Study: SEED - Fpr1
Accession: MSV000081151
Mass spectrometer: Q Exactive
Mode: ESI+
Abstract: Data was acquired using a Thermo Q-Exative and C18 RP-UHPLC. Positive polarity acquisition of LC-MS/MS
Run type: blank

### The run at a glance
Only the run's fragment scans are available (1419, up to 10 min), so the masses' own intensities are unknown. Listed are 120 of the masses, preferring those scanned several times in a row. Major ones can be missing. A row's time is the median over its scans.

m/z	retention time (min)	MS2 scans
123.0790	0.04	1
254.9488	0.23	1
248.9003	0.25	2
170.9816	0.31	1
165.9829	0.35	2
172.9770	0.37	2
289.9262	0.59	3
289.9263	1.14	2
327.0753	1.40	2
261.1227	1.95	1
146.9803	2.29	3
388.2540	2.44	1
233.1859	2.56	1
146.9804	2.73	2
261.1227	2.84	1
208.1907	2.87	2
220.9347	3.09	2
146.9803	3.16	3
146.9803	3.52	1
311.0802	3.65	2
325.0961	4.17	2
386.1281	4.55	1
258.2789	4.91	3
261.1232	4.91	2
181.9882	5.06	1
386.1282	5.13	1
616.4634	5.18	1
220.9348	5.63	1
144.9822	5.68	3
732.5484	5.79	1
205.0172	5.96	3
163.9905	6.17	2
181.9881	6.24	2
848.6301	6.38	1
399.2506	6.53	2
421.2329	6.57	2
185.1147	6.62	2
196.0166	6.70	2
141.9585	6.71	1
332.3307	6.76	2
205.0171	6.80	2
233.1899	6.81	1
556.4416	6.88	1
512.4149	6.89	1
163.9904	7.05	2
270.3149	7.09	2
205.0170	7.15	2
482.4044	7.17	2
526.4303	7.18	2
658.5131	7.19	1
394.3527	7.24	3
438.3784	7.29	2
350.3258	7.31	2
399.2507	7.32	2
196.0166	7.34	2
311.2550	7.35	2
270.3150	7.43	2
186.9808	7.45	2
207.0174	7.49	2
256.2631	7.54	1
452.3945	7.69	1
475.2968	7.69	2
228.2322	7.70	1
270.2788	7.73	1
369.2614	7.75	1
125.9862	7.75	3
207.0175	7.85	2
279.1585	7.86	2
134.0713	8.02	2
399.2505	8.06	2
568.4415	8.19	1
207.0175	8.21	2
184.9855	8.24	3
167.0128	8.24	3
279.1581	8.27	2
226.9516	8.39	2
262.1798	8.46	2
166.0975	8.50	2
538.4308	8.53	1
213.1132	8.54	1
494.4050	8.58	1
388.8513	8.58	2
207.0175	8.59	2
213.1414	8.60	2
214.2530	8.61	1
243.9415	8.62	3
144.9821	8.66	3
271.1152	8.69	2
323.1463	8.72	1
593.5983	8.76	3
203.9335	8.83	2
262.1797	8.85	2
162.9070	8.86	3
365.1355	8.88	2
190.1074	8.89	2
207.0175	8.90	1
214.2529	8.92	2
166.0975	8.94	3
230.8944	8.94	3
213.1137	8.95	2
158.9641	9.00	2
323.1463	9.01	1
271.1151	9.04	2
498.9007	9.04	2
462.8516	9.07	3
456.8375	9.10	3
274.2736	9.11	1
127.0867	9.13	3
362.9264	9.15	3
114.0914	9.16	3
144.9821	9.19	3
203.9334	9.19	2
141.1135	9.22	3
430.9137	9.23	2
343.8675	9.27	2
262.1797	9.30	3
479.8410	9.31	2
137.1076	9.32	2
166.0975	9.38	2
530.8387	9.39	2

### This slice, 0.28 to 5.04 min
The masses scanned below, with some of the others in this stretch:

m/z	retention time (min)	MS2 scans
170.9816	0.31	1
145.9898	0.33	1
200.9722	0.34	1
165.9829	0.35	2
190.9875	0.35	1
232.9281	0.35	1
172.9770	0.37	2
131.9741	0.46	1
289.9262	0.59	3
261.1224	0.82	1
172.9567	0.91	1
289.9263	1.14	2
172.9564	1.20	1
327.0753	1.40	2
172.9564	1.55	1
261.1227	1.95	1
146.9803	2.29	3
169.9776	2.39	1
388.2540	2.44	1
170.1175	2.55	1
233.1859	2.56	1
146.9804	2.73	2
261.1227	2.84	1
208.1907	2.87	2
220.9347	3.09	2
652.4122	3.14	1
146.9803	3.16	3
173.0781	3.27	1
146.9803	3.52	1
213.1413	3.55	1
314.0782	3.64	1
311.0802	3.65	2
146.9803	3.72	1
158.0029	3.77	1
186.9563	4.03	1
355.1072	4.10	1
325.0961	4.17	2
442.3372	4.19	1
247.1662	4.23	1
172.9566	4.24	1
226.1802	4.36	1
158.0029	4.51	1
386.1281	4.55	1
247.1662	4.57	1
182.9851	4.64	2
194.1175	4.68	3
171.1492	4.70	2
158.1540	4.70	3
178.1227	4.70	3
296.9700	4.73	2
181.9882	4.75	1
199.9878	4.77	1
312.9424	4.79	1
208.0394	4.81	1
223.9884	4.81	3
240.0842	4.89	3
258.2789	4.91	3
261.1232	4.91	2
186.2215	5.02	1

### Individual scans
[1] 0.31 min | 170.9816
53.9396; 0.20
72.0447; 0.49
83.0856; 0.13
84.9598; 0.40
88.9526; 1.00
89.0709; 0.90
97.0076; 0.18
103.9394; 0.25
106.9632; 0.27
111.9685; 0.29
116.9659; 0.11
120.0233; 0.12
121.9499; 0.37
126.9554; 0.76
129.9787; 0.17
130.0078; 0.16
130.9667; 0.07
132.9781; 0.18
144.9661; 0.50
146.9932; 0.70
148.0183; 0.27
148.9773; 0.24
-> Likely inorganic or metal-containing ion.

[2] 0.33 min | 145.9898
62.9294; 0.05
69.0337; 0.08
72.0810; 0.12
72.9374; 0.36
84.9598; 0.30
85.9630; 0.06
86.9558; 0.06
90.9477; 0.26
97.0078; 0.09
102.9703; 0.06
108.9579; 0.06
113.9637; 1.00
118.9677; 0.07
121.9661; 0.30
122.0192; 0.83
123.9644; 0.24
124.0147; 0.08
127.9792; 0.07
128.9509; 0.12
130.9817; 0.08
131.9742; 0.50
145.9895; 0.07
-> Likely inorganic or metal-containing ion.

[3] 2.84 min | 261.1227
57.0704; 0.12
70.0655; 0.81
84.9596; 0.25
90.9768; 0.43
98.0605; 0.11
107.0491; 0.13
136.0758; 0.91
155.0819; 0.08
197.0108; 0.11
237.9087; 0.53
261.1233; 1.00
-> Likely cyclo(tyrosyl-prolyl), O=C1NC(Cc2ccc(O)cc2)C(=O)N2CCCC12 or a close isomer (C14H16N2O3, [M+H]+). Class: Carboxylic acids and derivatives.
Annotated peaks:
- m/z 57.0704 C4H9+
- m/z 70.0655 C4H8N+
- m/z 98.0605 C5H8NO+
- m/z 107.0491 C7H7O+
- m/z 136.0758 C8H10NO+
- m/z 155.0819 C7H11N2O2+
- m/z 261.1233 precursor

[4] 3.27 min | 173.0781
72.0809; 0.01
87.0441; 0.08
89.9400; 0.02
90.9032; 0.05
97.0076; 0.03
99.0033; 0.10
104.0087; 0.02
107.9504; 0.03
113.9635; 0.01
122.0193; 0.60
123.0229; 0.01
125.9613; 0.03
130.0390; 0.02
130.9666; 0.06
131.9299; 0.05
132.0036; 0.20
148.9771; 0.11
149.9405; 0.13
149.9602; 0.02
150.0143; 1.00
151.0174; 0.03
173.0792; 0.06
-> Ion formula probably C6H14NaO4+. This spectrum alone may not be enough to confirm it. Some main peaks are unassigned, so the spectrum may be mixed.

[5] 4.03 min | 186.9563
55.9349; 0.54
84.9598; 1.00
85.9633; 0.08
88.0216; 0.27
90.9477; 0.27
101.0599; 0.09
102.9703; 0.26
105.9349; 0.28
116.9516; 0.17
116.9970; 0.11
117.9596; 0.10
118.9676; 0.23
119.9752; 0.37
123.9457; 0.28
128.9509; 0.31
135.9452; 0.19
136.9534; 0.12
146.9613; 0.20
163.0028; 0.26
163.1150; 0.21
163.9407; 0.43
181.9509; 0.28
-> Likely inorganic or metal-containing ion.

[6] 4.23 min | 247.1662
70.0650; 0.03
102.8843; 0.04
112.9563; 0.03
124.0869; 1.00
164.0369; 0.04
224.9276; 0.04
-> The ion at 124.0869 would be the monomer if this is a proton-bound dimer. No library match. No formula scored well.

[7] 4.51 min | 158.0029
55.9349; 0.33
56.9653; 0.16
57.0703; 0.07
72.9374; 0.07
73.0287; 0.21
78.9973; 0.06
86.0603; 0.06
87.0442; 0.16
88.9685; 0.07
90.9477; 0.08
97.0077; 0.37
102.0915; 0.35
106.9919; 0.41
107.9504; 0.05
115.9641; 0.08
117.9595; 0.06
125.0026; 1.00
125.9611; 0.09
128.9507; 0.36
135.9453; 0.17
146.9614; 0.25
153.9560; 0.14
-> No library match. No formula scored well.

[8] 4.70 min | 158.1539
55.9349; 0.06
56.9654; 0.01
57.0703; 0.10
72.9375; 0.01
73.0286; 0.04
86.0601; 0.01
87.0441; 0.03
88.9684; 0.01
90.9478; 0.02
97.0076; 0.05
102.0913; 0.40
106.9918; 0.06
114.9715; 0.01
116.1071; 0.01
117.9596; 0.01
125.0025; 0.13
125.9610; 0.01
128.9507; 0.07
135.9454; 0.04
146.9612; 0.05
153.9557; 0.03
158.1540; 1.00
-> Ion C9H20NO+, likely [M+H]+ of C9H19NO; structure open.
Annotated peaks:
- m/z 57.0703 C4H9+
- m/z 102.0913 C5H12NO+
- m/z 158.1540 precursor
Chance of each structure for C9H19NO [M+H]+:
- 3-methyl-N-(2-methylpropyl)butanamide, CC(C)CNC(=O)CC(C)C 6%
- N-(2-methylpropyl)pentanamide, CCCCC(=O)NCC(C)C 6%
- N,N-dibutylformamide, CCCCN(C=O)CCCC 5%
- other 83%

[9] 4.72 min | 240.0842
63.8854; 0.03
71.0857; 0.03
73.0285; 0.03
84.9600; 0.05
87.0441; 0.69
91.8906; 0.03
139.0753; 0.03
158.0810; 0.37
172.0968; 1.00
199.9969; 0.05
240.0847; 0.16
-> Ion formula probably C9H15NNaO5+. This ion alone may not settle the call.
Annotated peaks:
- m/z 87.0441 C4H7O2+
- m/z 158.0810 C7H12NO3+
- m/z 172.0968 C8H14NO3+
- m/z 240.0847 precursor

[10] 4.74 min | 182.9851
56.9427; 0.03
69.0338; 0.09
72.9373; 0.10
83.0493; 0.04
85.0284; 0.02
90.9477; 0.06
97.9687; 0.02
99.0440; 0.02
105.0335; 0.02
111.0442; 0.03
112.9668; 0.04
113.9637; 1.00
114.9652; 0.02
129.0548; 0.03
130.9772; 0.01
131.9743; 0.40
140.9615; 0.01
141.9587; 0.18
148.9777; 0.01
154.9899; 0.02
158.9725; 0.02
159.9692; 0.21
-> Likely inorganic or metal-containing ion.

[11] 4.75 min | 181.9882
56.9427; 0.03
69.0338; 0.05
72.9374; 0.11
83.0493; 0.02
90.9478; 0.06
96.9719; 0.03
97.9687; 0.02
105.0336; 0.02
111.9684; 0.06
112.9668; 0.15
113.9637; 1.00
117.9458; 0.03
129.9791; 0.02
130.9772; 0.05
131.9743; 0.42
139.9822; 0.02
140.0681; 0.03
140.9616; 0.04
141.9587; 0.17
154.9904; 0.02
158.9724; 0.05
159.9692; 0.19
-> Likely inorganic or metal-containing ion.

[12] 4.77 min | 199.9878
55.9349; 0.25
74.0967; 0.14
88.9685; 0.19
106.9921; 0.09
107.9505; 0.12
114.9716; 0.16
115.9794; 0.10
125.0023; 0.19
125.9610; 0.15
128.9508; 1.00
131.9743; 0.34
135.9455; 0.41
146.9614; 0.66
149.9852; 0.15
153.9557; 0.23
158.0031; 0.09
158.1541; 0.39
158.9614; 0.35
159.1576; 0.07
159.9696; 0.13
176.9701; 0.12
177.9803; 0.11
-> Likely inorganic or metal-containing ion.

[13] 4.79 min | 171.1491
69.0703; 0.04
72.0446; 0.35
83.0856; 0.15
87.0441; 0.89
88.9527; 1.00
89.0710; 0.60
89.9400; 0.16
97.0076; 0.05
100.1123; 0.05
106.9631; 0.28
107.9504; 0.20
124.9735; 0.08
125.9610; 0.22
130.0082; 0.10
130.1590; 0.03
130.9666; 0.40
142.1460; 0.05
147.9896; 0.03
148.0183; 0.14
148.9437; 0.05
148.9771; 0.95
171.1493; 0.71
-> Ion C9H19N2O+, likely [M+H]+ of C9H18N2O; structure open. Some main peaks are unassigned, so the spectrum may be mixed.

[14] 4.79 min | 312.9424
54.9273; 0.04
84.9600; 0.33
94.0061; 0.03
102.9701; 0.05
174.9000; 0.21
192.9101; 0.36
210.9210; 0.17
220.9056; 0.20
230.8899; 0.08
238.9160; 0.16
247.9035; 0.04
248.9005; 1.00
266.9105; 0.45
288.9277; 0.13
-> Likely inorganic or metal-containing ion.

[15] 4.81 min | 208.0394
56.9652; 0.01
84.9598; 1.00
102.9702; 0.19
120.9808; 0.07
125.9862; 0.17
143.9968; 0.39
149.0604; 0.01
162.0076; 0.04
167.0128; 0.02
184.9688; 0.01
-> Likely calcium adduct ion: CaC7H10N3O2+.

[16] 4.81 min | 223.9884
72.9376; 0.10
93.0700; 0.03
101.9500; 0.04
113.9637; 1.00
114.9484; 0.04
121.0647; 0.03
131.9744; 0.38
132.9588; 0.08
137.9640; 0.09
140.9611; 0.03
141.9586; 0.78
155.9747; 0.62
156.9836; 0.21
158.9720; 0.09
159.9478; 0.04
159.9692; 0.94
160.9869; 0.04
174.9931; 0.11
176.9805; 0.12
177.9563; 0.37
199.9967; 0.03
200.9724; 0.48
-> Likely inorganic or metal-containing ion.

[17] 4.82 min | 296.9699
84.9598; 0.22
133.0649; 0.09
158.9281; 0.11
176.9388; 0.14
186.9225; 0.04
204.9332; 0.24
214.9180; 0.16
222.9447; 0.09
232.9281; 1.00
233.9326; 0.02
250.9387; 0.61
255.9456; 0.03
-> Likely inorganic or metal-containing ion.

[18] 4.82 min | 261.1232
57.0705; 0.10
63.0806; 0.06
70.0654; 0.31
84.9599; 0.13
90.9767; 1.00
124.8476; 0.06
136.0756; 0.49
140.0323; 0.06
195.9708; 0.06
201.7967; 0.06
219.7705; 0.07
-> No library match. No formula scored well.

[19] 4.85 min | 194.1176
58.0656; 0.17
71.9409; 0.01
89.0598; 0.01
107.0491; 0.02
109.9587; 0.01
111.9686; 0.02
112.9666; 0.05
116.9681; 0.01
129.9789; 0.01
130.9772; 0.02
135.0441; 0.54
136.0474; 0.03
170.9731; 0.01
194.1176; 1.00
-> Tentatively (4-carboxyphenyl)methyl-trimethylazanium, C[N+](C)(C)Cc1ccc(C(=O)O)cc1 (C11H16NO2, [M]+).
Annotated peaks:
- m/z 58.0656 C3H8N+
- m/z 107.0491 C7H7O+
- m/z 135.0441 C8H7O2+
- m/z 194.1176 precursor
Chance of each structure for C11H16NO2 [M]+:
- (4-carboxyphenyl)methyl-trimethylazanium, C[N+](C)(C)Cc1ccc(C(=O)O)cc1 57%
- (3-carboxyphenyl)methyl-trimethylazanium, C[N+](C)(C)Cc1cccc(C(=O)O)c1 6%
- other 37%

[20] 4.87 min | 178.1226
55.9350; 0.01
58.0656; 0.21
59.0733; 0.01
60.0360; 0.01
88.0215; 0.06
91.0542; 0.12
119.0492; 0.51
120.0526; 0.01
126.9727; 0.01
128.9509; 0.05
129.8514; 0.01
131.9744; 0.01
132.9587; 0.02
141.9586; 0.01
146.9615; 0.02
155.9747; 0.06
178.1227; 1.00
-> Composition C11H16NO+; not identified further. This scan alone may not settle the call.
Annotated peaks:
- m/z 58.0656 C3H8N+
- m/z 91.0542 C7H7+
- m/z 119.0492 C8H7O+
- m/z 178.1227 precursor
Chance of each structure for C11H16NO [M]+:
- (2-formylphenyl)methyl-trimethylazanium, C[N+](C)(C)Cc1ccccc1C=O 25%
- trimethyl(phenacyl)azanium, C[N+](C)(C)CC(=O)c1ccccc1 15%
- (3-formylphenyl)methyl-trimethylazanium, C[N+](C)(C)Cc1cccc(C=O)c1 9%
- (4-formylphenyl)methyl-trimethylazanium, C[N+](C)(C)Cc1ccc(C=O)cc1 6%
- other 45%

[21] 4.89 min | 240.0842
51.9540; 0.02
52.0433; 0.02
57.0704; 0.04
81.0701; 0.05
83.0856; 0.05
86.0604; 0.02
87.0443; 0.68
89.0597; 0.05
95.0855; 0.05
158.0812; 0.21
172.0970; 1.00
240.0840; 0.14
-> Ion formula probably C9H15NNaO5+. This ion alone may not settle the call.
Annotated peaks:
- m/z 57.0704 C4H9+
- m/z 81.0701 C6H9+
- m/z 83.0856 C6H11+
- m/z 87.0443 C4H7O2+
- m/z 89.0597 C4H9O2+
- m/z 95.0855 C7H11+
- m/z 158.0812 C7H12NO3+
- m/z 172.0970 C8H14NO3+
- m/z 240.0840 precursor

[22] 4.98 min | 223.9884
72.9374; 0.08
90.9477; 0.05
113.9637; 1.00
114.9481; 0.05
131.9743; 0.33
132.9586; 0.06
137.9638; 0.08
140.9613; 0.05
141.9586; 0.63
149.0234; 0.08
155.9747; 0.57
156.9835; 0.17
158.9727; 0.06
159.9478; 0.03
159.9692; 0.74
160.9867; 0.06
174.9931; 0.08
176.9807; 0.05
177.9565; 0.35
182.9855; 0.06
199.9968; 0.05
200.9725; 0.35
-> Likely inorganic or metal-containing ion.

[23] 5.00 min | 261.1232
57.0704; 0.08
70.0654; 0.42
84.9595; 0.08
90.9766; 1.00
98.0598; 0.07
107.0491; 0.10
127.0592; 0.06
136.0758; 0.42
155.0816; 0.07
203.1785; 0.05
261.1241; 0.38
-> Composition C14H17N2O3+; not identified further.

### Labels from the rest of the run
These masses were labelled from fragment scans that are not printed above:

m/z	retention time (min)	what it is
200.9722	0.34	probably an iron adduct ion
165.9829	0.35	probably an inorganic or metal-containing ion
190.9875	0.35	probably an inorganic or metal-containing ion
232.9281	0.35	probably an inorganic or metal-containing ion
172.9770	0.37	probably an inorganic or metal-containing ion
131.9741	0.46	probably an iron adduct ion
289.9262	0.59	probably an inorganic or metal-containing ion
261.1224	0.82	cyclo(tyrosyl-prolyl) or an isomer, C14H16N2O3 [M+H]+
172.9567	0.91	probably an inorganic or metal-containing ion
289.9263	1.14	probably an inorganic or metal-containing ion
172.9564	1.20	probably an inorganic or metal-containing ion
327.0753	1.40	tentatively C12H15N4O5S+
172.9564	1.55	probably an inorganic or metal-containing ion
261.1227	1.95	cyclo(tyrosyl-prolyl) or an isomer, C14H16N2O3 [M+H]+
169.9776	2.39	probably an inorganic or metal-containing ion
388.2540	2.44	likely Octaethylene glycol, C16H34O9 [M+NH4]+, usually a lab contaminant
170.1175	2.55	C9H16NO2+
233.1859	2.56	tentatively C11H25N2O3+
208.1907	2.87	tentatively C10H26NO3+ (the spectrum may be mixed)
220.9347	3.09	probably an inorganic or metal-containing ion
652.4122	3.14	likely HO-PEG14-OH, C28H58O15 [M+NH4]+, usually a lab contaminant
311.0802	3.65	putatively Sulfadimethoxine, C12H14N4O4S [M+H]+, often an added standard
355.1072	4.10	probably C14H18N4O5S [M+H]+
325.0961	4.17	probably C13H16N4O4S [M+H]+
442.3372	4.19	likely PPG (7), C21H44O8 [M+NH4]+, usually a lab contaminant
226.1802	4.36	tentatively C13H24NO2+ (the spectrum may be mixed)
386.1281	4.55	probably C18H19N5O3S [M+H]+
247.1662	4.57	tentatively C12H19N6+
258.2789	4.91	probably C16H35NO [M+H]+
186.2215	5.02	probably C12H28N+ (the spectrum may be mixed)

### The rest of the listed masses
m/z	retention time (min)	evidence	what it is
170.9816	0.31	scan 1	probably an inorganic or metal-containing ion
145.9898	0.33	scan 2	probably an inorganic or metal-containing ion
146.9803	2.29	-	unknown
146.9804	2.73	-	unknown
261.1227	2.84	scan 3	likely cyclo(tyrosyl-prolyl) or an isomer, C14H16N2O3 [M+H]+
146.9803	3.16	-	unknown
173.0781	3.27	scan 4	tentatively C6H14NaO4+ (the spectrum may be mixed)
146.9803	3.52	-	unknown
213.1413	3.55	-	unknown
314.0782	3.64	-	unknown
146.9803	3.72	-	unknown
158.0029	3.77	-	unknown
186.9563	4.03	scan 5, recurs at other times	probably an inorganic or metal-containing ion (perhaps background, or a peak's tail)
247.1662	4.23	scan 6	unknown
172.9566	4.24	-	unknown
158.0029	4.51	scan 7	unknown
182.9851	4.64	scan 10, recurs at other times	probably an inorganic or metal-containing ion (perhaps background, or a peak's tail)
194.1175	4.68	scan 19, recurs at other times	tentatively (4-carboxyphenyl)methyl-trimethylazanium, C11H16NO2 [M]+, usually a lab contaminant (perhaps background, or a peak's tail)
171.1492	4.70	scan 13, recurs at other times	probably C9H18N2O [M+H]+ (the spectrum may be mixed) (perhaps background, or a peak's tail)
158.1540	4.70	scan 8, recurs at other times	probably C9H19NO [M+H]+ (perhaps background, or a peak's tail)
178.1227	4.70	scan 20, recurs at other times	probably C11H16NO+ (perhaps background, or a peak's tail)
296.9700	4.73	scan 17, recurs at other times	probably an inorganic or metal-containing ion (perhaps background, or a peak's tail)
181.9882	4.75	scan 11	probably an inorganic or metal-containing ion
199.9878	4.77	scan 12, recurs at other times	probably an inorganic or metal-containing ion (perhaps background, or a peak's tail)
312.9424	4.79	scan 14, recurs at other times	probably an inorganic or metal-containing ion (perhaps background, or a peak's tail)
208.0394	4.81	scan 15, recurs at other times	probably a calcium adduct ion (perhaps background, or a peak's tail)
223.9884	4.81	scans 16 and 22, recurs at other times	probably an inorganic or metal-containing ion (perhaps background, or a peak's tail)
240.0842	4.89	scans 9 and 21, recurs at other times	tentatively C9H15NNaO5+ (perhaps background, or a peak's tail)
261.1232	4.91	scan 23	probably C14H17N2O3+